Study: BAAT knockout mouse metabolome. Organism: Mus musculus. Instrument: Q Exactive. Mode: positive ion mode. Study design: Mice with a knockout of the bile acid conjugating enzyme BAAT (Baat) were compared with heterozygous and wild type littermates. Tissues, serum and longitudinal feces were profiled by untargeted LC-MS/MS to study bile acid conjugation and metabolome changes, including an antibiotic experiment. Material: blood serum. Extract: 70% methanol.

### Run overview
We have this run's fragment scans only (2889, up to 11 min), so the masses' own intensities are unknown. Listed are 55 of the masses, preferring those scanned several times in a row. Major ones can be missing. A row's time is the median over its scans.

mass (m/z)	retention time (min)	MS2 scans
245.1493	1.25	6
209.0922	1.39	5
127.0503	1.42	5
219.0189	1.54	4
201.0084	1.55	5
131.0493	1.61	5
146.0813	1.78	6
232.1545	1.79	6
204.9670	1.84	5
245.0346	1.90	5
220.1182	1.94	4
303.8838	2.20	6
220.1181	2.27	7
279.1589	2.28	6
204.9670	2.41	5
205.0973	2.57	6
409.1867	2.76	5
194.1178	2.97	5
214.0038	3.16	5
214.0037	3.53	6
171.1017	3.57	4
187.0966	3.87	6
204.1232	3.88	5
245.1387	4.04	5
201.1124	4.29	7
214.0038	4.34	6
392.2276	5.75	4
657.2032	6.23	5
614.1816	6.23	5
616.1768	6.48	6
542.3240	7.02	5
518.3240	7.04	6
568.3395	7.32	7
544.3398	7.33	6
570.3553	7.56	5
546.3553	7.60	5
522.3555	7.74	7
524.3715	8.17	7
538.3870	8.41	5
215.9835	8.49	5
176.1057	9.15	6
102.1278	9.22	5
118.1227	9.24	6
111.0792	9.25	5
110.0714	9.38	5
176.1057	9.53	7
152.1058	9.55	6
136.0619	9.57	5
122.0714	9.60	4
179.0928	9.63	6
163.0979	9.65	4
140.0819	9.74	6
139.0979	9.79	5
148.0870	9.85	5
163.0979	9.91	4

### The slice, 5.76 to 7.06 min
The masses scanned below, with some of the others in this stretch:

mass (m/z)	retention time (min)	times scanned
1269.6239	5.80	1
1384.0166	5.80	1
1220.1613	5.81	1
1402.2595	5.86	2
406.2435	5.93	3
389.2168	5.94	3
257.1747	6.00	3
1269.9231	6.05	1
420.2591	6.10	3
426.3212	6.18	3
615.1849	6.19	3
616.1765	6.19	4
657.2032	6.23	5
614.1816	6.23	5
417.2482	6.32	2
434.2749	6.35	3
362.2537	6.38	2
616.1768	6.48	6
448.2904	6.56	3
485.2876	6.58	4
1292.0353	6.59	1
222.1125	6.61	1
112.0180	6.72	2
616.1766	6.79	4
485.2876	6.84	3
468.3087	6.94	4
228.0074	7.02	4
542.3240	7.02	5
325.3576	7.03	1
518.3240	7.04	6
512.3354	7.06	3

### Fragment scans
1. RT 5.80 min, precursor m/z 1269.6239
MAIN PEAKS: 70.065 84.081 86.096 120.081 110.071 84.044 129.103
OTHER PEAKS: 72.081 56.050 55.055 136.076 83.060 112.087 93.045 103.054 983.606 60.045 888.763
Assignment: Small ions: 136.076 C8H10NO+, 129.103 C6H13N2O+, 120.081 C8H10N+, 112.087 C5H10N3+, 110.071 C5H8N3+, 103.054 C8H7+, 93.045 C5H5N2+, 86.096 C5H12N+, 84.081 C5H10N+, 84.044 C4H6NO+, 83.060 C4H7N2+, 72.081 C4H10N+, 70.065 C4H8N+, 60.045 C2H6NO+, 56.050 C3H6N+, 55.055 C4H7+. Possible markers: 120.081 (phenylalanine immonium), 110.071 (histidine immonium), 86.096 (leucine or isoleucine immonium).

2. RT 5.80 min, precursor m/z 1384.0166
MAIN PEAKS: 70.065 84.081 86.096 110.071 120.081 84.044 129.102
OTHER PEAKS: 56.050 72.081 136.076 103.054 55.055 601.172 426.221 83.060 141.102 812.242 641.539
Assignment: Small ions: 136.076 C8H10NO+, 129.102 C6H13N2O+, 120.081 C8H10N+, 110.071 C5H8N3+, 103.054 C8H7+, 86.096 C5H12N+, 84.081 C5H10N+, 84.044 C4H6NO+, 83.060 C4H7N2+, 72.081 C4H10N+, 70.065 C4H8N+, 56.050 C3H6N+, 55.055 C4H7+. Possible markers: 136.076 (tyrosine immonium), 120.081 (phenylalanine immonium), 110.071 (histidine immonium).

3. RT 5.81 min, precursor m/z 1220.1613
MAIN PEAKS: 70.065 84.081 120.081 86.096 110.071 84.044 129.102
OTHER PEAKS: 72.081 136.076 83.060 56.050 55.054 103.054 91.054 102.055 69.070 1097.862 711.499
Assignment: Small ions: 136.076 C8H10NO+, 129.102 C6H13N2O+, 120.081 C8H10N+, 110.071 C5H8N3+, 103.054 C8H7+, 102.055 C4H8NO2+, 91.054 C7H7+, 86.096 C5H12N+, 84.081 C5H10N+, 84.044 C4H6NO+, 83.060 C4H7N2+, 72.081 C4H10N+, 70.065 C4H8N+, 69.070 C5H9+, 56.050 C3H6N+, 55.054 C4H7+. Possible markers: 136.076 (tyrosine immonium), 120.081 (phenylalanine immonium), 110.071 (histidine immonium).

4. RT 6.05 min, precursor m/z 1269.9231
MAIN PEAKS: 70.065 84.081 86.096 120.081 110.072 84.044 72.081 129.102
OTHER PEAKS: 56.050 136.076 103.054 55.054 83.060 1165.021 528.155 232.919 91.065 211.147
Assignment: Small ions: 136.076 C8H10NO+, 129.102 C6H13N2O+, 120.081 C8H10N+, 110.072 C5H8N3+, 103.054 C8H7+, 86.096 C5H12N+, 84.081 C5H10N+, 84.044 C4H6NO+, 83.060 C4H7N2+, 72.081 C4H10N+, 70.065 C4H8N+, 56.050 C3H6N+, 55.054 C4H7+. Possible markers: 120.081 (phenylalanine immonium), 110.072 (histidine immonium), 86.096 (leucine or isoleucine immonium).

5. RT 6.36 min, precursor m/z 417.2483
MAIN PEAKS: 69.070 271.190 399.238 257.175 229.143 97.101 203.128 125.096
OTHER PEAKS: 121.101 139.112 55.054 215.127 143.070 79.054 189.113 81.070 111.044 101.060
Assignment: Likely formula C21H36O8 ([M+H]+, ion C21H37O8+).
Peaks: m/z 399.238 C21H35O7+ loss of H2O | m/z 271.190 C15H27O4+ loss of C6H10O4 | m/z 257.175 C14H25O4+ loss of C7H12O4 | m/z 229.143 C12H21O4+ loss of C9H16O4 | m/z 215.127 C11H19O4+ | m/z 203.128 C10H19O4+ | m/z 189.113 C9H17O4+ | m/z 143.070 C7H11O3+ | m/z 139.112 C9H15O+ | m/z 125.096 C8H13O+ | m/z 121.101 C9H13+ | m/z 111.044 C6H7O2+ | m/z 101.060 C5H9O2+ | m/z 97.101 C7H13+ | m/z 81.070 C6H9+ | m/z 79.054 C6H7+ | m/z 69.070 C5H9+ | m/z 55.054 C4H7+
Possible structures for C21H36O8 [M+H]+ (probability): CC(C)(COC(=O)CCCCCCCCC(=O)O)COC(=O)CCCCC(=O)O (in silico): 0.13 | something else: 0.87

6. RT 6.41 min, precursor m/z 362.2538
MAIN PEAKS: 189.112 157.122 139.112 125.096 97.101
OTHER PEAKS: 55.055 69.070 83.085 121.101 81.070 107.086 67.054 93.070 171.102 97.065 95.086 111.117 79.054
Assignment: Likely formula C18H32O6 ([M+NH4]+, ion C18H36NO6+).
Peaks: m/z 189.112 C9H17O4+ loss of C9H19NO2 | m/z 171.102 C9H15O3+ loss of C9H21NO3 | m/z 157.122 C9H17O2+ | m/z 139.112 C9H15O+ | m/z 125.096 C8H13O+ | m/z 121.101 C9H13+ | m/z 107.086 C8H11+ | m/z 97.101 C7H13+ | m/z 97.065 C6H9O+ | m/z 95.086 C7H11+ | m/z 93.070 C7H9+ | m/z 83.085 C6H11+ | m/z 81.070 C6H9+ | m/z 69.070 C5H9+ | m/z 67.054 C5H7+ | m/z 55.055 C4H7+
Possible structures for C18H32O6 [M+NH4]+ (probability): O=C(O)CCCCCCCCOC(=O)CCCCCCCC(=O)O (in silico): 0.10 | something else: 0.90

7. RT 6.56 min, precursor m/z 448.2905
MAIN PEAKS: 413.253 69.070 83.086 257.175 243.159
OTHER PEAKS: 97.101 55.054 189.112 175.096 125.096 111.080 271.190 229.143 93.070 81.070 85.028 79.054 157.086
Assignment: Likely formula C22H38O8 ([M+NH4]+, ion C22H42NO8+). Likely class: Fatty Acyls.
Peaks: m/z 413.253 C22H37O7+ loss of H2O + NH3 | m/z 271.190 C15H27O4+ loss of C7H15NO4 | m/z 257.175 C14H25O4+ loss of C8H17NO4 | m/z 243.159 C13H23O4+ | m/z 229.143 C12H21O4+ | m/z 189.112 C9H17O4+ | m/z 175.096 C8H15O4+ | m/z 157.086 C8H13O3+ | m/z 125.096 C8H13O+ | m/z 111.080 C7H11O+ | m/z 97.101 C7H13+ | m/z 93.070 C7H9+ | m/z 85.028 C4H5O2+ | m/z 83.086 C6H11+ | m/z 81.070 C6H9+ | m/z 79.054 C6H7+ | m/z 69.070 C5H9+ | m/z 55.054 C4H7+
Possible structures for C22H38O8 [M+NH4]+ (probability): CC(C)(COC(=O)CCCCCCCC(=O)O)COC(=O)CCCCCCC(=O)O (in silico): 0.12 | 9-[4-(8-carboxyoctanoyloxy)butoxy]-9-oxononanoic acid, O=C(O)CCCCCCCC(=O)OCCCCOC(=O)CCCCCCCC(=O)O: 0.04 | something else: 0.84

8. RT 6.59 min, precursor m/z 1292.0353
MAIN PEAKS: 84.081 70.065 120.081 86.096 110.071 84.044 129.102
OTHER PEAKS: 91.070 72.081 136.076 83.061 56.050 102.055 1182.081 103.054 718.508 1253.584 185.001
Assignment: Small ions: 136.076 C8H10NO+, 129.102 C6H13N2O+, 120.081 C8H10N+, 110.071 C5H8N3+, 103.054 C8H7+, 102.055 C4H8NO2+, 86.096 C5H12N+, 84.081 C5H10N+, 84.044 C4H6NO+, 83.061 C4H7N2+, 72.081 C4H10N+, 70.065 C4H8N+, 56.050 C3H6N+. Possible markers: 136.076 (tyrosine immonium), 120.081 (phenylalanine immonium), 110.071 (histidine immonium).

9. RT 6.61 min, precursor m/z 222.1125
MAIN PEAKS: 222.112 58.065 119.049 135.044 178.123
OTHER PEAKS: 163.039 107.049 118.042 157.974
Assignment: Composition C12H16NO3+; not identified further.
Peaks: m/z 222.112 C12H16NO3+ precursor | m/z 178.123 C11H16NO+ loss of CO2 | m/z 163.039 C9H7O3+ loss of C3H9N | m/z 135.044 C8H7O2+ loss of C4H9NO | m/z 119.049 C8H7O+ loss of C4H9NO2 | m/z 118.042 C8H6O+• | m/z 107.049 C7H7O+ loss of C5H9NO2 | m/z 58.065 C3H8N+ loss of C9H8O3

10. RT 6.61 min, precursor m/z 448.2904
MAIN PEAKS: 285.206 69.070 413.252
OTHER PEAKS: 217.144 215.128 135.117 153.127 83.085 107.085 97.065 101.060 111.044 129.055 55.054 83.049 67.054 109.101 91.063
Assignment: Likely formula C22H38O8 ([M+NH4]+, ion C22H42NO8+).
Peaks: m/z 413.252 C22H37O7+ loss of H2O + NH3 | m/z 285.206 C16H29O4+ loss of C6H13NO4 | m/z 217.144 C11H21O4+ | m/z 215.128 C11H19O4+ | m/z 153.127 C10H17O+ | m/z 135.117 C10H15+ | m/z 129.055 C6H9O3+ | m/z 111.044 C6H7O2+ | m/z 109.101 C8H13+ | m/z 107.085 C8H11+ | m/z 101.060 C5H9O2+ | m/z 97.065 C6H9O+ | m/z 83.085 C6H11+ | m/z 83.049 C5H7O+ | m/z 69.070 C5H9+ | m/z 67.054 C5H7+ | m/z 55.054 C4H7+
Possible structures for C22H38O8 [M+NH4]+ (probability): CC(C)(COC(=O)CCCCCCCCCC(=O)O)COC(=O)CCCCC(=O)O (in silico): 0.20 | 6-[10-(5-carboxypentanoyloxy)decoxy]-6-oxohexanoic acid, O=C(O)CCCCC(=O)OCCCCCCCCCCOC(=O)CCCCC(=O)O: 0.03 | something else: 0.77

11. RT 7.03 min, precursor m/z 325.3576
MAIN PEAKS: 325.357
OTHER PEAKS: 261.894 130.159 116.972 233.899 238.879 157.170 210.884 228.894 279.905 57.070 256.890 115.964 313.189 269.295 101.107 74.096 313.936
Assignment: Composition C21H45N2+; not identified further. Another ion of the same compound would help confirm this.

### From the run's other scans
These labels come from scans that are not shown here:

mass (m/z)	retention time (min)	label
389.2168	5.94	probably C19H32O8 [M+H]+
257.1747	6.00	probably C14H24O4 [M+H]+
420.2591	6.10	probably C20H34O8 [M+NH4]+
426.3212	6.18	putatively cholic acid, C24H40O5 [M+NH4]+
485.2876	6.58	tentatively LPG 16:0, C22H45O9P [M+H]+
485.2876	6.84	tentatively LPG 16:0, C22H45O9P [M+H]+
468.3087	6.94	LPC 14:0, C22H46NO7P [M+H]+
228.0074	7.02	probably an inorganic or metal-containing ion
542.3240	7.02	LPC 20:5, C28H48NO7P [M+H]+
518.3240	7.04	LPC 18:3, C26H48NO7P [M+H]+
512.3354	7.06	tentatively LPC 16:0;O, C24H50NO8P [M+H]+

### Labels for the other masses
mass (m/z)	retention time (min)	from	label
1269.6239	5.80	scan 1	unknown
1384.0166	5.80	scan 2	unknown
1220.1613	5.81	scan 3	unknown
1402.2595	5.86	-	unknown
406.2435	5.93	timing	probably [M+NH4]+ of the molecule that gives 389.2168 (C19H32O8)
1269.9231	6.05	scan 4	unknown
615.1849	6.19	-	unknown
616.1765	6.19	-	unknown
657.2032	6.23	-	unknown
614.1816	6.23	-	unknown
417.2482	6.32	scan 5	probably C21H36O8 [M+H]+
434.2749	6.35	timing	probably [M+NH4]+ of the molecule that gives 417.2482 (C21H36O8)
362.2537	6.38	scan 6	probably C18H32O6 [M+NH4]+
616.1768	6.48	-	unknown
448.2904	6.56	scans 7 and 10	probably C22H38O8 [M+NH4]+
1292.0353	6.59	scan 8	unknown
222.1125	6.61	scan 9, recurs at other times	C12H16NO3+ (perhaps background, or a peak's tail)
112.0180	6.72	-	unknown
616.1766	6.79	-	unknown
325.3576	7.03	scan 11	probably C21H45N2+

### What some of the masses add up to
- At 5.94 min, 2 masses probably come from one molecule, C19H32O8: 389.2168 [M+H]+ and 406.2435 [M+NH4]+.
- At 6.32 min, 2 masses probably come from one molecule, C21H36O8: 417.2482 [M+H]+ and 434.2749 [M+NH4]+.